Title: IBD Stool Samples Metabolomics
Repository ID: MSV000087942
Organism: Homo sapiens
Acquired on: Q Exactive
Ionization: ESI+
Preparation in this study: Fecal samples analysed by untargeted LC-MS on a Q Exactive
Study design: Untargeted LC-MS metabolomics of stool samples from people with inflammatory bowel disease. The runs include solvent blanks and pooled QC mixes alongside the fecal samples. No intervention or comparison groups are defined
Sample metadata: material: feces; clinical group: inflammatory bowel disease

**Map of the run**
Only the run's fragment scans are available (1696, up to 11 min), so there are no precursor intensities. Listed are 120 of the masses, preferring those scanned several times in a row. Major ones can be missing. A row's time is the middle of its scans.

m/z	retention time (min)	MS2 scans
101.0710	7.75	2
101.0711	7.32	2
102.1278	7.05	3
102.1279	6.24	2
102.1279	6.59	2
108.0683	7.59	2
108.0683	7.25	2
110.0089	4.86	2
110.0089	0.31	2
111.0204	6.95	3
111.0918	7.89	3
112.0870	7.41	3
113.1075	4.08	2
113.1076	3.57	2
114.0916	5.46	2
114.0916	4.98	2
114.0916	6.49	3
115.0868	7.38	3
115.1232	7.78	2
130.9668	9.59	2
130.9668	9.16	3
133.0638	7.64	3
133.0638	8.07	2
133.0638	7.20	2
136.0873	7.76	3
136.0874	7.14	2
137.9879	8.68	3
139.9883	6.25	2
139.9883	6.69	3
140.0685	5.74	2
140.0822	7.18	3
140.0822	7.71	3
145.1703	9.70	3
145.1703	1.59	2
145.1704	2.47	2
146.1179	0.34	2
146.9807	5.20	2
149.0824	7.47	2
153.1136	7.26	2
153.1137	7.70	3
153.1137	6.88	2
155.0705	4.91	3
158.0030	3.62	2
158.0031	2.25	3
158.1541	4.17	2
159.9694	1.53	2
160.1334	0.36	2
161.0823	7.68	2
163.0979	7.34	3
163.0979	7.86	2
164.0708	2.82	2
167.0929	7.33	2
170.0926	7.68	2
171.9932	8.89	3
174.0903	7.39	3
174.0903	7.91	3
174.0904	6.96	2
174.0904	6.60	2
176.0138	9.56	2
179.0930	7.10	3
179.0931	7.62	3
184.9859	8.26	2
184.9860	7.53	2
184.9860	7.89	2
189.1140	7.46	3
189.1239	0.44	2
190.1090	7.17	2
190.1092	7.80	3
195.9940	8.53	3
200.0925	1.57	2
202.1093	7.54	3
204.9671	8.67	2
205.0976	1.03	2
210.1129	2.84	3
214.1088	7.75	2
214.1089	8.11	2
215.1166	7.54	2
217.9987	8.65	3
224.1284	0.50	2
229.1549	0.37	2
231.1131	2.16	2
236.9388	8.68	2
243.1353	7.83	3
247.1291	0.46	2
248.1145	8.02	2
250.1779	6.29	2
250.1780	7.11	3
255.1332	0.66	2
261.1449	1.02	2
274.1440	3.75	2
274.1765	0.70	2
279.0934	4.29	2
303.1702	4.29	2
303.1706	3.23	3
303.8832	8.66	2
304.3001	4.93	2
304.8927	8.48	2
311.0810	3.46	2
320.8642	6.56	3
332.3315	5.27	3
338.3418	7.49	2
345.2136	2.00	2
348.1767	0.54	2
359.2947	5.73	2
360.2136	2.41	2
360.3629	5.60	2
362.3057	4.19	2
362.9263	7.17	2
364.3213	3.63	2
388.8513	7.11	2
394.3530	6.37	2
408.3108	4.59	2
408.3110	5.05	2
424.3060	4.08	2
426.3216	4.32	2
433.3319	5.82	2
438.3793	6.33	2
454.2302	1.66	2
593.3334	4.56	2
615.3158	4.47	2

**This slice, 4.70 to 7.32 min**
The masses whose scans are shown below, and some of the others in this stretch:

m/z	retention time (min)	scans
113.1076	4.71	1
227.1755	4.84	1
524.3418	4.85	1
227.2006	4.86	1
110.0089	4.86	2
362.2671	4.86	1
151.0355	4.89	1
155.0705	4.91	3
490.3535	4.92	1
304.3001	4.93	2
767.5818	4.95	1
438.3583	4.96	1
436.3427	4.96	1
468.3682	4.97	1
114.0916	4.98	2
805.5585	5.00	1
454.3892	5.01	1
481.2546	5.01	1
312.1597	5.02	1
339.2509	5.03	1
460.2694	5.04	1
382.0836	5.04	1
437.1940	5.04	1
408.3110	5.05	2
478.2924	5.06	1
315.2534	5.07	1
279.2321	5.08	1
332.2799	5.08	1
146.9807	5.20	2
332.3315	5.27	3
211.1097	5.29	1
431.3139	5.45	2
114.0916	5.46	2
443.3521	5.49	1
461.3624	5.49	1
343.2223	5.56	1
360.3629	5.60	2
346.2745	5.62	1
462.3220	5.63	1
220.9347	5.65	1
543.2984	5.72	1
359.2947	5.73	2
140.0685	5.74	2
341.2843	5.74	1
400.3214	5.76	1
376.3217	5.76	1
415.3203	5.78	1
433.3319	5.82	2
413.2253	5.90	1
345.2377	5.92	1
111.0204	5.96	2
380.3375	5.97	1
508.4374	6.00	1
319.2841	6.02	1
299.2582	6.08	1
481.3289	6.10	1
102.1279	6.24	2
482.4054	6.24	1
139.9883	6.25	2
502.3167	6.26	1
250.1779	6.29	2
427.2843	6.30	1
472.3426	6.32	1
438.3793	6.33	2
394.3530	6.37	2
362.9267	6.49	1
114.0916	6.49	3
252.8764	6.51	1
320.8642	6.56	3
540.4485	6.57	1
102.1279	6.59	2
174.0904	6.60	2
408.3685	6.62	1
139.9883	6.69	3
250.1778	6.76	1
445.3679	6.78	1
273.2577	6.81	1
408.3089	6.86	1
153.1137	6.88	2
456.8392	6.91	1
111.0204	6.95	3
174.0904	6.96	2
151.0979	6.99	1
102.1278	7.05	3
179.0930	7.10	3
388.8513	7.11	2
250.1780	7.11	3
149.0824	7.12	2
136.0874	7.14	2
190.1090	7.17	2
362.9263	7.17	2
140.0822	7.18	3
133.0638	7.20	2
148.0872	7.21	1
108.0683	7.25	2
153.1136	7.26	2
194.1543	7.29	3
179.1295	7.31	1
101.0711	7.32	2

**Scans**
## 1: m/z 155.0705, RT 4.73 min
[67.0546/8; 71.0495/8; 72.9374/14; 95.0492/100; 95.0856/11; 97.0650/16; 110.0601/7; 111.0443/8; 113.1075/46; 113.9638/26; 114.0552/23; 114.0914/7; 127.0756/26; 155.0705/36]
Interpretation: Ion C8H11O3+, likely [M+H]+ of C8H10O3; structure open. Estimated probability 0.72.
Assigned peaks:
  155.0705: precursor
  127.0756: C7H11O2+
  111.0443: C6H7O2+
  97.0650: C6H9O+
  95.0492: C6H7O+
  71.0495: C4H7O+
  67.0546: C5H7+

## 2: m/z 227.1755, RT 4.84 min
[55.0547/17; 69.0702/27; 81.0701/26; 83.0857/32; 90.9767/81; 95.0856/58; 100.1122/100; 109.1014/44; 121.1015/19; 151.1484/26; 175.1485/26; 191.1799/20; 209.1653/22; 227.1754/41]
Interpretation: Tentative composition C12H23N2O2+. Estimated probability 0.86.
Assigned peaks:
  227.1754: precursor
  209.1653: C12H21N2O+
  151.1484: C11H19+
  121.1015: C9H13+
  109.1014: C8H13+
  100.1122: C6H14N+
  95.0856: C7H11+
  83.0857: C6H11+
  81.0701: C6H9+
  69.0702: C5H9+
  55.0547: C4H7+
Candidates for C12H22N2O2 [M+H]+, with the chance of each:
  1,8-diazacyclotetradecane-2,7-dione, O=C1CCCCC(=O)NCCCCCCN1, p=0.26
  3-(2-methylbutyl)-6-propan-2-ylpiperazine-2,5-dione, CCC(C)CC1NC(=O)C(C(C)C)NC1=O, p=0.04
  3-pentyl-6-propan-2-ylpiperazine-2,5-dione, CCCCCC1NC(=O)C(C(C)C)NC1=O, p=0.04
  something else, p=0.66

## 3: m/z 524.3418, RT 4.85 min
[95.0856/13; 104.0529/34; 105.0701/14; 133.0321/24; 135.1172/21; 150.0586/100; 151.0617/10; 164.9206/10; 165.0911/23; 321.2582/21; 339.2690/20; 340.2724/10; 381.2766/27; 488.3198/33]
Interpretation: Ion C29H50NO5S+, likely [M+H]+ of C29H49NO5S; structure open. Estimated probability 0.76. Class: Steroids and steroid derivatives.
Assigned peaks:
  488.3198: C29H46NO3S+
  339.2690: C24H35O+
  165.0911: C10H13O2+
  150.0586: C5H12NO2S+
  135.1172: C10H15+
  133.0321: C5H9O2S+
  105.0701: C8H9+
  104.0529: C4H10NS+
  95.0856: C7H11+

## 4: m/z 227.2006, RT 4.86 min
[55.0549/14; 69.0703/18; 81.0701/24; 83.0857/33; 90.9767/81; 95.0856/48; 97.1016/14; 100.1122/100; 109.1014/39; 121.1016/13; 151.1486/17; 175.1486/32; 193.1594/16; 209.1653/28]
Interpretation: Ion C14H27O2+, likely [M+H]+ of C14H26O2; structure open. Estimated probability 0.91.
Assigned peaks:
  193.1594: C13H21O+
  175.1486: C13H19+
  151.1486: C11H19+
  121.1016: C9H13+
  109.1014: C8H13+
  97.1016: C7H13+
  95.0856: C7H11+
  83.0857: C6H11+
  81.0701: C6H9+
  69.0703: C5H9+
  55.0549: C4H7+

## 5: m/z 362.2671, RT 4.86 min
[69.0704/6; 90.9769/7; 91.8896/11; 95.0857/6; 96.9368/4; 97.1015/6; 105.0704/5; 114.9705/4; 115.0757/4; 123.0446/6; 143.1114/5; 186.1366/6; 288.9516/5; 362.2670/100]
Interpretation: Tentative composition C20H37NNaO3+.

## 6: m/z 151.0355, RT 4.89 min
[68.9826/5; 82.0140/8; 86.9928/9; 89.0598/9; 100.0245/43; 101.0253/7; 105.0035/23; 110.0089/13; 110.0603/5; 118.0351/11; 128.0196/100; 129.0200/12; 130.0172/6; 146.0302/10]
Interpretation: Reads as magnesium adduct ion (MgC5H7N2O2+). Estimated probability 0.79.

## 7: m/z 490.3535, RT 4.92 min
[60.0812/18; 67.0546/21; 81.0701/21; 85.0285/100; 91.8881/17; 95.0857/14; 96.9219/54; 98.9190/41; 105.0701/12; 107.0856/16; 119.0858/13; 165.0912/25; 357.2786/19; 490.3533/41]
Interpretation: A weak lead: CAR 22:5;O, C29H48NO5, [M]+. Estimated probability 0.60.
Assigned peaks:
  490.3533: precursor
  357.2786: C24H37O2+
  165.0912: C10H13O2+
  119.0858: C9H11+
  107.0856: C8H11+
  105.0701: C8H9+
  95.0857: C7H11+
  85.0285: C4H5O2+
  81.0701: C6H9+
  67.0546: C5H7+
  60.0812: C3H10N+

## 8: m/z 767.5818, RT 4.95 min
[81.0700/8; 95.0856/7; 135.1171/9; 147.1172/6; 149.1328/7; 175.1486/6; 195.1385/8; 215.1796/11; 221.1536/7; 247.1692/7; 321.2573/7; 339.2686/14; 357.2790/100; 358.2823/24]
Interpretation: Tentatively CC(CCC(=O)OC1CCC2(C)C(CCC3C2CC(O)C2(C)C(C(C)CCC(=O)O)CCC32)C1)C1CCC2C3CCC4CC(O)CCC4(C)C3CC(O)C12C or a related isomer (C48H78O7, [M+H]+). Estimated probability 0.51.
Assigned peaks:
  357.2790: C24H37O2+
  339.2686: C24H35O+
  321.2573: C24H33+
  247.1692: C16H23O2+
  221.1536: C14H21O2+
  215.1796: C16H23+
  195.1385: C12H19O2+
  175.1486: C13H19+
  149.1328: C11H17+
  147.1172: C11H15+
  135.1171: C10H15+
  95.0856: C7H11+
  81.0700: C6H9+

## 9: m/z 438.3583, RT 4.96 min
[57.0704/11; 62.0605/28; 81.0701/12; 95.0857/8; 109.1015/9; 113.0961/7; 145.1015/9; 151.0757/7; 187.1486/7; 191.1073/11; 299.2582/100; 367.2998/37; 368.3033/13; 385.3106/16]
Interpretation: Tentative composition C26H48NO4+. Estimated probability 0.82.
Assigned peaks:
  385.3106: C26H41O2+
  367.2998: C26H39O+
  299.2582: C18H35O3+
  191.1073: C12H15O2+
  187.1486: C14H19+
  151.0757: C9H11O2+
  145.1015: C11H13+
  113.0961: C7H13O+
  109.1015: C8H13+
  95.0857: C7H11+
  81.0701: C6H9+
  57.0704: C4H9+

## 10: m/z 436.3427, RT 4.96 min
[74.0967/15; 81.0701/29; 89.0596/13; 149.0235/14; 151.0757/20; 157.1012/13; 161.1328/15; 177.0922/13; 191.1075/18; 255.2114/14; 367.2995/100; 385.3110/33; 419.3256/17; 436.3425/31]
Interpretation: Composition C26H46NO4+; not identified further.

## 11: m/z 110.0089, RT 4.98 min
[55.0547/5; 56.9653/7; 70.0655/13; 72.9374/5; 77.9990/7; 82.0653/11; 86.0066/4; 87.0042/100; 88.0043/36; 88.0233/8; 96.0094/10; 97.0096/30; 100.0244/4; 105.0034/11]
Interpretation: Reads as magnesium adduct ion (MgC3H4NO2+). Estimated probability 0.94.

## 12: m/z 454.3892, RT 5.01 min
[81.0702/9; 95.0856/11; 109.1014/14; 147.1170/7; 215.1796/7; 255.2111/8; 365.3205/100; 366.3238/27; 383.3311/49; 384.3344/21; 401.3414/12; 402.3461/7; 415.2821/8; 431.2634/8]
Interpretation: Ion C27H52NO4+, likely [M+NH4]+ of C27H48O4; structure open. Estimated probability 0.95.
Assigned peaks:
  401.3414: C27H45O2+
  383.3311: C27H43O+
  365.3205: C27H41+
  215.1796: C16H23+
  147.1170: C11H15+
  109.1014: C8H13+
  95.0856: C7H11+
  81.0702: C6H9+
Candidates for C27H48O4 [M+NH4]+, with the chance of each:
  Cholestane-3,7,12,25-tetrol, CC(CCCC(C)(C)O)C1CCC2C3C(O)CC4CC(O)CCC4(C)C3CC(O)C12C, p=0.11
  5beta-cholestane-3alpha,7alpha,12alpha,26-tetrol, CC(CO)CCCC(C)C1CCC2C3C(O)CC4CC(O)CCC4(C)C3CC(O)C12C, p=0.08
  5beta-cholestane-3alpha,7alpha,12alpha,24-tetrol, CC(C)C(O)CCC(C)C1CCC2C3C(O)CC4CC(O)CCC4(C)C3CC(O)C12C, p=0.05
  5beta-Cholestane-3alpha,7alpha,12alpha,23-tetrol, CC(C)CC(O)CC(C)C1CCC2C3C(O)CC4CC(O)CCC4(C)C3CC(O)C12C, p=0.03
  something else, p=0.73

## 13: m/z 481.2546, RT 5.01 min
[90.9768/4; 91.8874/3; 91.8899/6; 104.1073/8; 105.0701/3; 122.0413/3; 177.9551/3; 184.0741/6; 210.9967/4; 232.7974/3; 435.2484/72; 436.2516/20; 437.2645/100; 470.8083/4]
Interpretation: Precursor loses CO2 to 437.2645, CH2O2 to 435.2484. Small ions: 104.1073 C5H14NO+.

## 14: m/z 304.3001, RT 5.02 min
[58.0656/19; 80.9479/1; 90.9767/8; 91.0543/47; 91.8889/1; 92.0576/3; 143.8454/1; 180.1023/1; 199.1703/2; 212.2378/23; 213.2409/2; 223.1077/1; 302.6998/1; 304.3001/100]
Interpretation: [M]+ of C21H38N; probably Benzododecinium, CCCCCCCCCCCC[N+](C)(C)Cc1ccccc1 or a near isomer. Estimated probability 0.76. Class: Benzene and substituted derivatives. This scan alone may not settle the call.
Assigned peaks:
  304.3001: precursor
  212.2378: C14H30N+
  91.0543: C7H7+
  58.0656: C3H8N+

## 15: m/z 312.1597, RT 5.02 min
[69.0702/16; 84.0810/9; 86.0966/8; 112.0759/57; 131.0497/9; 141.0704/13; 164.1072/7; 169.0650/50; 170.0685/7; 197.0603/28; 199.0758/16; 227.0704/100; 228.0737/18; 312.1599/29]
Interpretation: [M+H]+ of C19H21NO3, probably Piperettine, O=C(C=CC=CC=Cc1ccc2c(c1)OCO2)N1CCCCC1. Estimated probability 0.72. Class: Benzodioxoles.
Assigned peaks:
  312.1599: precursor
  227.0704: C14H11O3+ from *C(=O)C=CC=CC=Cc1ccc2c(c1)OCO2
  199.0758: C13H11O2+ from *C=CC=CC=Cc1ccc2c(c1)OCO2
  197.0603: C13H9O2+
  169.0650: C12H9O+
  164.1072: C10H14NO+ from *C=CC=CC(=O)N1CCCCC1
  141.0704: C11H9+
  131.0497: C9H7O+
  112.0759: C6H10NO+ from *C(=O)N1CCCCC1
  86.0966: C5H12N+ from *N1CCCCC1
  84.0810: C5H10N+ tetrahydropyridinium (piperidine type)
  69.0702: C5H9+
Candidates for C19H21NO3 [M+H]+, with the chance of each:
  Piperettine, O=C(C=CC=CC=Cc1ccc2c(c1)OCO2)N1CCCCC1, p=0.72
  something else, p=0.28

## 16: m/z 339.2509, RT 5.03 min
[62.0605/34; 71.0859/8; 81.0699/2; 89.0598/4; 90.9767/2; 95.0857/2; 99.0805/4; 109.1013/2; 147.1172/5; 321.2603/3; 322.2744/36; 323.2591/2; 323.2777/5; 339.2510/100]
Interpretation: Composition C18H36NaO4+; not identified further.

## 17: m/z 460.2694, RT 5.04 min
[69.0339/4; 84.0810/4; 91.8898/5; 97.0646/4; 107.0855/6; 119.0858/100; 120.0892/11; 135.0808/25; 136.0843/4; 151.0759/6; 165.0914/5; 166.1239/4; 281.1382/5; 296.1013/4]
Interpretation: Tentative composition C26H38NO6+. This scan alone may not settle the call. Estimated probability 0.70.
Assigned peaks:
  281.1382: C15H21O5+
  165.0914: C10H13O2+
  151.0759: C9H11O2+
  135.0808: C9H11O+
  119.0858: C9H11+
  107.0855: C8H11+
  69.0339: C4H5O+

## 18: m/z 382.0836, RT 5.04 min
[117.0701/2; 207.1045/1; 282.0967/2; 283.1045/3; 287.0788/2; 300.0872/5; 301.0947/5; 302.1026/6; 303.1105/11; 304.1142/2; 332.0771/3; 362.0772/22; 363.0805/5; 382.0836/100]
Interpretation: [M+H]+, C17H14F3N3O2S, Cc1ccc(-c2cc(C(F)(F)F)nn2-c2ccc(S(N)(=O)=O)cc2)cc1, celecoxib [level 2]. Compound class: Azoles.
Assigned peaks:
  382.0836: precursor
  362.0772: C17H14F2N3O2S+
  332.0771: C17H11F3N2O2+•
  303.1105: C17H14F3N2+ from *c1ccc(-n2nc(C(F)(F)F)cc2-c2ccc(C)cc2)cc1
  302.1026: C17H13F3N2+•
  301.0947: C17H12F3N2+ from *c1ccc(-n2nc(C(F)(F)F)cc2-c2ccc(C)cc2)cc1
  300.0872: C17H11F3N2+•
  287.0788: C16H10F3N2+
  283.1045: C17H13F2N2+
  282.0967: C17H12F2N2+•

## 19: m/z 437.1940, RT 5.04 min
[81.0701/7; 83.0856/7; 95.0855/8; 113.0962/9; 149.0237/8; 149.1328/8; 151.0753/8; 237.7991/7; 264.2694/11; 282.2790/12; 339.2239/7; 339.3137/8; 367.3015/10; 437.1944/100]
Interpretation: Tentative composition C24H30NaO6+. This scan alone may not settle the call.

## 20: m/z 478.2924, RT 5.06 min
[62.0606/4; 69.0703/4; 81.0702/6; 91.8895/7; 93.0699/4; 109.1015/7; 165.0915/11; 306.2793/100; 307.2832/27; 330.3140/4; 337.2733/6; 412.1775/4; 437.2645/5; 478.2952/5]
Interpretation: Tentatively GP-NAE 18:2, CCCCCC=CCC=CCCCCCCCC(=O)NCCOP(=O)(O)OCC(O)CO or a related isomer (C23H44NO7P, [M+H]+). Estimated probability 0.63.
Assigned peaks:
  478.2952: precursor
  306.2793: C20H36NO+
  165.0915: C10H13O2+
  109.1015: C8H13+
  93.0699: C7H9+
  81.0702: C6H9+
  62.0606: C2H8NO+

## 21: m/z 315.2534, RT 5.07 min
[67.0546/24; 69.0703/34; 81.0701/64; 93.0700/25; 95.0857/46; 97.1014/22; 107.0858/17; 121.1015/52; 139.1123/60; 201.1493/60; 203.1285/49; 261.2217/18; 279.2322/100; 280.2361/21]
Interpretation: A weak lead: FA 18:1;O2, C18H34O4, [M+H]+. Estimated probability 0.53.
Assigned peaks:
  279.2322: C18H31O2+
  261.2217: C18H29O+
  203.1285: C10H19O4+
  201.1493: C11H21O3+
  139.1123: C9H15O+
  121.1015: C9H13+
  107.0858: C8H11+
  97.1014: C7H13+
  95.0857: C7H11+
  93.0700: C7H9+
  81.0701: C6H9+
  69.0703: C5H9+
  67.0546: C5H7+

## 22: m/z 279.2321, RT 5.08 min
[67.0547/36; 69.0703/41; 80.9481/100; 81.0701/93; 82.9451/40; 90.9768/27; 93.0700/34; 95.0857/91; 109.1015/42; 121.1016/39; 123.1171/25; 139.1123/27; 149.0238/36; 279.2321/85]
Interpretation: Elutes with scan 21, and the two masses fit one molecule, C18H34O4, as [M+H]+ there and [M+H-2H2O]+ here. The ion is then C18H31O2+.
Assigned peaks:
  279.2321: precursor
  139.1123: C9H15O+
  123.1171: C9H15+
  121.1016: C9H13+
  109.1015: C8H13+
  95.0857: C7H11+
  93.0700: C7H9+
  81.0701: C6H9+
  69.0703: C5H9+
  67.0547: C5H7+

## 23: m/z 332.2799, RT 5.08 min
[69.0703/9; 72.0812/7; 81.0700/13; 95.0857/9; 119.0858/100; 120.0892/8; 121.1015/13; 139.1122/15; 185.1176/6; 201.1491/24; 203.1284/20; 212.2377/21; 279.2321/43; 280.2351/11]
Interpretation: Comes out with scan 21, and together they fit one molecule, C18H34O4, as [M+H]+ there and [M+NH4]+ here. So this ion is probably C18H38NO4+.
Assigned peaks:
  279.2321: C18H31O2+
  212.2377: C14H30N+
  203.1284: C10H19O4+
  201.1491: C11H21O3+
  139.1122: C9H15O+
  121.1015: C9H13+
  119.0858: C9H11+
  95.0857: C7H11+
  81.0700: C6H9+
  69.0703: C5H9+

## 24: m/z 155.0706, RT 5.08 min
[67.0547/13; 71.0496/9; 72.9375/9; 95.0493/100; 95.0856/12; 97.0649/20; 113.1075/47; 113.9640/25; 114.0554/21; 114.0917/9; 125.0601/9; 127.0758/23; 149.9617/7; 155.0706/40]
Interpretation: Ion C8H11O3+, likely [M+H]+ of C8H10O3; structure open. Estimated probability 0.72.
Assigned peaks:
  155.0706: precursor
  127.0758: C7H11O2+
  125.0601: C7H9O2+
  97.0649: C6H9O+
  95.0493: C6H7O+
  71.0496: C4H7O+
  67.0547: C5H7+

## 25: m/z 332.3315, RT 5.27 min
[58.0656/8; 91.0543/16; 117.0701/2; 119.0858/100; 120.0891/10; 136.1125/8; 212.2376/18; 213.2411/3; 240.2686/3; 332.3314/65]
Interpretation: Composition C23H42N+; not identified further. Estimated probability 1.00. Class: Benzene and substituted derivatives.
Assigned peaks:
  332.3314: precursor
  212.2376: C14H30N+
  136.1125: C9H14N+
  119.0858: C9H11+
  91.0543: C7H7+
  58.0656: C3H8N+

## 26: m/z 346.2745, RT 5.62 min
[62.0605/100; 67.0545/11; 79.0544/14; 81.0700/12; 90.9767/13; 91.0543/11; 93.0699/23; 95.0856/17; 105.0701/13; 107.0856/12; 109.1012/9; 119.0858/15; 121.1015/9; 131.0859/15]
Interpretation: NAE 20:5, C22H35NO2, [M+H]+; N-acylethanolamine by its class-specific fragments. The chain is known only by its carbons and double bonds.
Assigned peaks:
  131.0859: C10H11+
  121.1015: C9H13+
  119.0858: C9H11+
  109.1012: C8H13+
  107.0856: C8H11+
  105.0701: C8H9+
  95.0856: C7H11+
  93.0699: C7H9+
  91.0543: C7H7+
  81.0700: C6H9+
  79.0544: C6H7+
  67.0545: C5H7+
  62.0605: C2H8NO+

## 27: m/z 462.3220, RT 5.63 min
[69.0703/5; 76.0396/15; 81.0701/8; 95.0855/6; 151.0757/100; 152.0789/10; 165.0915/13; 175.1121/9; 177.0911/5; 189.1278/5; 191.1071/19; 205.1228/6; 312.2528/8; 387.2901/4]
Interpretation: Composition C27H44NO5+; not identified further. Estimated probability 1.00.
Assigned peaks:
  387.2901: C25H39O3+
  205.1228: C13H17O2+
  191.1071: C12H15O2+
  189.1278: C13H17O+
  177.0911: C11H13O2+
  175.1121: C12H15O+
  165.0915: C10H13O2+
  151.0757: C9H11O2+
  95.0855: C7H11+
  81.0701: C6H9+
  76.0396: C2H6NO2+
  69.0703: C5H9+

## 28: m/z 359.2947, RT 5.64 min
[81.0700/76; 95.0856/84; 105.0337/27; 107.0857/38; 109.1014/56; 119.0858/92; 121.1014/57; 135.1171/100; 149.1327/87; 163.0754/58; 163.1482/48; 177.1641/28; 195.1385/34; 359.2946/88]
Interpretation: [M+H-H2O]+ of Lithocholic acid (C24H40O3); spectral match. C12CCC3(C)C(C(C)CCC(=O)O)CCC3C1CCC1CC(O)CCC12C. Compound class: Lipids and lipid-like molecules / Steroids and steroid derivatives.
Assigned peaks:
  359.2946: precursor
  195.1385: C12H19O2+
  177.1641: C13H21+
  163.1482: C12H19+
  149.1327: C11H17+
  135.1171: C10H15+
  121.1014: C9H13+
  119.0858: C9H11+
  109.1014: C8H13+
  107.0857: C8H11+
  95.0856: C7H11+
  81.0700: C6H9+

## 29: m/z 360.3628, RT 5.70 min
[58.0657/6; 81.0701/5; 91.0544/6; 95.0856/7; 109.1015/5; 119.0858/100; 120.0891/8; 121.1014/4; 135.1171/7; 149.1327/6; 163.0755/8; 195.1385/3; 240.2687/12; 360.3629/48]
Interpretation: Composition C25H46N+; not identified further. Estimated probability 0.99. Class: Benzene and substituted derivatives.
Assigned peaks:
  360.3629: precursor
  240.2687: C16H34N+
  149.1327: C11H17+
  135.1171: C10H15+
  121.1014: C9H13+
  119.0858: C9H11+
  109.1015: C8H13+
  95.0856: C7H11+
  91.0544: C7H7+
  81.0701: C6H9+
  58.0657: C3H8N+

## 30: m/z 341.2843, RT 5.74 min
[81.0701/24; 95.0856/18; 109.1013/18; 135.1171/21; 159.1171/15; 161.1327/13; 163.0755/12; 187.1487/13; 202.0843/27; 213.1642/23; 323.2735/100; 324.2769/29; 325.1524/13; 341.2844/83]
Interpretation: Elutes with scan 28, and the two masses fit one molecule, C24H40O3, as [M+H-H2O]+ there and [M+H-2H2O]+ here. So this ion is probably C24H37O+.
Assigned peaks:
  341.2844: precursor
  323.2735: C24H35+
  213.1642: C16H21+
  187.1487: C14H19+
  161.1327: C12H17+
  159.1171: C12H15+
  135.1171: C10H15+
  109.1013: C8H13+
  95.0856: C7H11+
  81.0701: C6H9+

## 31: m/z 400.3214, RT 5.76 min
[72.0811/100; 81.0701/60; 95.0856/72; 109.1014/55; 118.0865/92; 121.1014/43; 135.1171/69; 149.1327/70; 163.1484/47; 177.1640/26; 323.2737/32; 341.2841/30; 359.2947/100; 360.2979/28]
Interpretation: Tentative composition C26H42NO2+. Estimated probability 0.58.
Assigned peaks:
  359.2947: C24H39O2+
  341.2841: C24H37O+
  323.2737: C24H35+
  177.1640: C13H21+
  163.1484: C12H19+
  149.1327: C11H17+
  135.1171: C10H15+
  121.1014: C9H13+
  118.0865: C5H12NO2+
  109.1014: C8H13+
  95.0856: C7H11+
  81.0701: C6H9+
  72.0811: C4H10N+

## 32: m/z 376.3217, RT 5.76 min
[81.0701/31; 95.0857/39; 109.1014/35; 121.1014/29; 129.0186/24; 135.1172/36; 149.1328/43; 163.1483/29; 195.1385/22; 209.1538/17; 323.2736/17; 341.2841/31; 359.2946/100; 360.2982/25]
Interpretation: Composition C24H42NO2+; not identified further. Estimated probability 1.00. Class: Steroids and steroid derivatives.
Assigned peaks:
  359.2946: C24H39O2+
  341.2841: C24H37O+
  323.2736: C24H35+
  209.1538: C13H21O2+
  195.1385: C12H19O2+
  163.1483: C12H19+
  149.1328: C11H17+
  135.1172: C10H15+
  121.1014: C9H13+
  109.1014: C8H13+
  95.0857: C7H11+
  81.0701: C6H9+

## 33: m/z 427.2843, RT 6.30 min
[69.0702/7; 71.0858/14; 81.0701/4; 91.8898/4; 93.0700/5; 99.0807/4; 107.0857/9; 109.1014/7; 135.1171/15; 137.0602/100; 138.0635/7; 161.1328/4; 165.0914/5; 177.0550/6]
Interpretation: Composition C27H39O4+; not identified further. Estimated probability 0.99.
Assigned peaks:
  177.0550: C10H9O3+
  165.0914: C10H13O2+
  161.1328: C12H17+
  137.0602: C8H9O2+
  135.1171: C10H15+
  109.1014: C8H13+
  107.0857: C8H11+
  99.0807: C6H11O+
  93.0700: C7H9+
  81.0701: C6H9+
  71.0858: C5H11+
  69.0702: C5H9+

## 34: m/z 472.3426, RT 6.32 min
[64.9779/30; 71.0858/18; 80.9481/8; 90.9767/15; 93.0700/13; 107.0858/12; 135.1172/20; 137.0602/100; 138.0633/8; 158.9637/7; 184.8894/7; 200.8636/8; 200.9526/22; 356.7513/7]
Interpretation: Tentative composition C29H46NO4+. Estimated probability 0.82.
Assigned peaks:
  137.0602: C8H9O2+
  135.1172: C10H15+
  107.0858: C8H11+
  93.0700: C7H9+
  71.0858: C5H11+

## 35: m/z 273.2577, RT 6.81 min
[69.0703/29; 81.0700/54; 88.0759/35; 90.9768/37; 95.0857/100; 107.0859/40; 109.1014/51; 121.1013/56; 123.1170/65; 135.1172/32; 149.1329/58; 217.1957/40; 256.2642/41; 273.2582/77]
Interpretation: Composition C20H33+; not identified further. Estimated probability 0.98.
Assigned peaks:
  273.2582: precursor
  217.1957: C16H25+
  149.1329: C11H17+
  135.1172: C10H15+
  123.1170: C9H15+
  121.1013: C9H13+
  109.1014: C8H13+
  107.0859: C8H11+
  95.0857: C7H11+
  81.0700: C6H9+
  69.0703: C5H9+

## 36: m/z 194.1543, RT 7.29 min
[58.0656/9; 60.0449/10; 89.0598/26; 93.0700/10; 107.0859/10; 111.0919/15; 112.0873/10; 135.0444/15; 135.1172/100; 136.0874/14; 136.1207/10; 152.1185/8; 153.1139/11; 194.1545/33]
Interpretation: Composition C12H20NO+; not identified further. This ion alone may not settle the call. Estimated probability 0.92.
Assigned peaks:
  194.1545: precursor
  135.1172: C10H15+
  107.0859: C8H11+
  93.0700: C7H9+
  60.0449: C2H6NO+
  58.0656: C3H8N+

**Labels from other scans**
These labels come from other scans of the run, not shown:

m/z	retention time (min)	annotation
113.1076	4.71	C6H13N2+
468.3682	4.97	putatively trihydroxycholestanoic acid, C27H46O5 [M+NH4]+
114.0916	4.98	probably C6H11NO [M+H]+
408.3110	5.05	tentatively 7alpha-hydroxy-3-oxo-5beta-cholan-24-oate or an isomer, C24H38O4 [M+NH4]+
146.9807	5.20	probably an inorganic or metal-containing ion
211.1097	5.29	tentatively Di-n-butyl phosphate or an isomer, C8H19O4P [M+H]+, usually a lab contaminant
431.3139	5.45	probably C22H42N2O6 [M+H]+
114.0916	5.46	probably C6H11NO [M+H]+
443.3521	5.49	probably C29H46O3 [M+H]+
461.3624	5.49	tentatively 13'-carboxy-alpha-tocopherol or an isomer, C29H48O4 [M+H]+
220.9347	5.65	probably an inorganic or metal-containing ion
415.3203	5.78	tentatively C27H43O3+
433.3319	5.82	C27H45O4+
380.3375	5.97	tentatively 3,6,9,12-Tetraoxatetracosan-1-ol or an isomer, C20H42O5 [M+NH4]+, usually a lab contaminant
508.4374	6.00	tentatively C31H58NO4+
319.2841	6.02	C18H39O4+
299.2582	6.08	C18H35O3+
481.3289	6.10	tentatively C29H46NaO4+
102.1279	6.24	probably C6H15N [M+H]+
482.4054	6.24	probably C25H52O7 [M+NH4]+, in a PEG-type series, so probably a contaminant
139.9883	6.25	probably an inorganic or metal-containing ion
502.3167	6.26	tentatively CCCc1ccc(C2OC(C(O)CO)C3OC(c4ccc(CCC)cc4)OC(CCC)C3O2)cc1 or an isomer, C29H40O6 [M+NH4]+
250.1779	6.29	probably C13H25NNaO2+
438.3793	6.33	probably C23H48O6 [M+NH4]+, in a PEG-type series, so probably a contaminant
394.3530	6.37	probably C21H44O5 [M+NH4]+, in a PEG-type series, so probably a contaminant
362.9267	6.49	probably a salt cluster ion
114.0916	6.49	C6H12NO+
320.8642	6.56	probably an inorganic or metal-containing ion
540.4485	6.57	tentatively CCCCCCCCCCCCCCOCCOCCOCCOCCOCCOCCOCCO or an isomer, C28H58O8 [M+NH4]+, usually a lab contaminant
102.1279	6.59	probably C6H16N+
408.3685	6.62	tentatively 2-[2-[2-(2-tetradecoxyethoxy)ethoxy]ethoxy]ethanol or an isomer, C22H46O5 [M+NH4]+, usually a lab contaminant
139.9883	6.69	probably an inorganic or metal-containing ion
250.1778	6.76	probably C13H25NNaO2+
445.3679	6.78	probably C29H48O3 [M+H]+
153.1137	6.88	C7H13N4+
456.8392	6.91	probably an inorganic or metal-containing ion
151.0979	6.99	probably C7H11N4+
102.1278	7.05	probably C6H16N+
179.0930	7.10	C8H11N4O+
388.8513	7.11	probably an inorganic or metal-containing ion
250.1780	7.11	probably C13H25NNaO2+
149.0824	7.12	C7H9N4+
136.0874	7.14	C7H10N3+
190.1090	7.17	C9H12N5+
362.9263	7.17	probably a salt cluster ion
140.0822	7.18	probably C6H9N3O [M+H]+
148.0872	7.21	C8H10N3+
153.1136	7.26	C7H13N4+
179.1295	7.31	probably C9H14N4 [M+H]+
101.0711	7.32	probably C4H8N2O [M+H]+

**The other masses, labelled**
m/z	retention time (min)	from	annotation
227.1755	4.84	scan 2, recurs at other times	tentatively C12H23N2O2+ (perhaps background, or a peak's tail)
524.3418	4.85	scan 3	probably C29H49NO5S [M+H]+
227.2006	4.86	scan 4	probably C14H26O2 [M+H]+
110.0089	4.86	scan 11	probably a magnesium adduct ion
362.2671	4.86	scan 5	tentatively C20H37NNaO3+
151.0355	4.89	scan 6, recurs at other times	probably a magnesium adduct ion (perhaps background, or a peak's tail)
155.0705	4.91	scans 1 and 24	probably C8H10O3 [M+H]+
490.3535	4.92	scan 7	tentatively CAR 22:5;O, C29H48NO5 [M]+
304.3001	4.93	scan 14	likely Benzododecinium or an isomer, C21H38N [M]+, usually a lab contaminant
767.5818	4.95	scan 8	tentatively CC(CCC(=O)OC1CCC2(C)C(CCC3C2CC(O)C2(C)C(C(C)CCC(=O)O)CCC32)C1)C1CCC2C3CCC4CC(O)CCC4(C)C3CC(O)C12C or an isomer, C48H78O7 [M+H]+
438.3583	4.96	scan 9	tentatively C26H48NO4+
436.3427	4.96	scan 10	probably C26H46NO4+
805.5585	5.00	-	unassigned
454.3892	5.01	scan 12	probably C27H48O4 [M+NH4]+
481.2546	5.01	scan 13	unassigned
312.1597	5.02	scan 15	likely Piperettine, C19H21NO3 [M+H]+
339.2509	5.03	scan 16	probably C18H36NaO4+
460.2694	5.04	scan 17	tentatively C26H38NO6+
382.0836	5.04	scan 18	putatively celecoxib, C17H14F3N3O2S [M+H]+
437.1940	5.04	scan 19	tentatively C24H30NaO6+
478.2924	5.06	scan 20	tentatively GP-NAE 18:2 or an isomer, C23H44NO7P [M+H]+
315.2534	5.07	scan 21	tentatively FA 18:1;O2, C18H34O4 [M+H]+
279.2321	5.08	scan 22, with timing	probably [M+H-2H2O]+ of the molecule that gives 315.2534 (tentatively FA 18:1;O2)
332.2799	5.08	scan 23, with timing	probably [M+NH4]+ of the molecule that gives 315.2534 (tentatively FA 18:1;O2)
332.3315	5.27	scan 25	C23H42N+
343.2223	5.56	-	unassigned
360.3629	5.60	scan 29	C25H46N+
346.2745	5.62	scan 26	NAE 20:5, C22H35NO2 [M+H]+
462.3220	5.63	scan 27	C27H44NO5+
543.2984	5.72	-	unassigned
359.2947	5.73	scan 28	putatively Lithocholic acid, C24H40O3 [M+H-H2O]+
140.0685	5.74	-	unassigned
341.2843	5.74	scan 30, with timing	probably [M+H-2H2O]+ of the molecule that gives 359.2947 (putatively Lithocholic acid)
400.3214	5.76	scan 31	tentatively C26H42NO2+
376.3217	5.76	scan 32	C24H42NO2+
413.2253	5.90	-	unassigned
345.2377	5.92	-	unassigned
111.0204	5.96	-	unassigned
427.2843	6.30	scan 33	C27H39O4+
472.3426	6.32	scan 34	tentatively C29H46NO4+
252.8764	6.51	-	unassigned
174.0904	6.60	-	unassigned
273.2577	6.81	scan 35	C20H33+
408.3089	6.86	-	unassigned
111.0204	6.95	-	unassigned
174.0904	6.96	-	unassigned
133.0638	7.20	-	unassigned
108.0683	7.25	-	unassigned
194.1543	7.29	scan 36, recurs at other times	probably C12H20NO+ (perhaps background, or a peak's tail)

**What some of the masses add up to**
- At 5.07 min, 3 masses probably come from one molecule, tentatively FA 18:1;O2 (C18H34O4): 315.2534 [M+H]+, 332.2799 [M+NH4]+ and 279.2321 [M+H-2H2O]+.
- At 5.73 min, 2 masses probably come from one molecule, putatively Lithocholic acid (C24H40O3): 359.2947 [M+H-H2O]+ and 341.2843 [M+H-2H2O]+.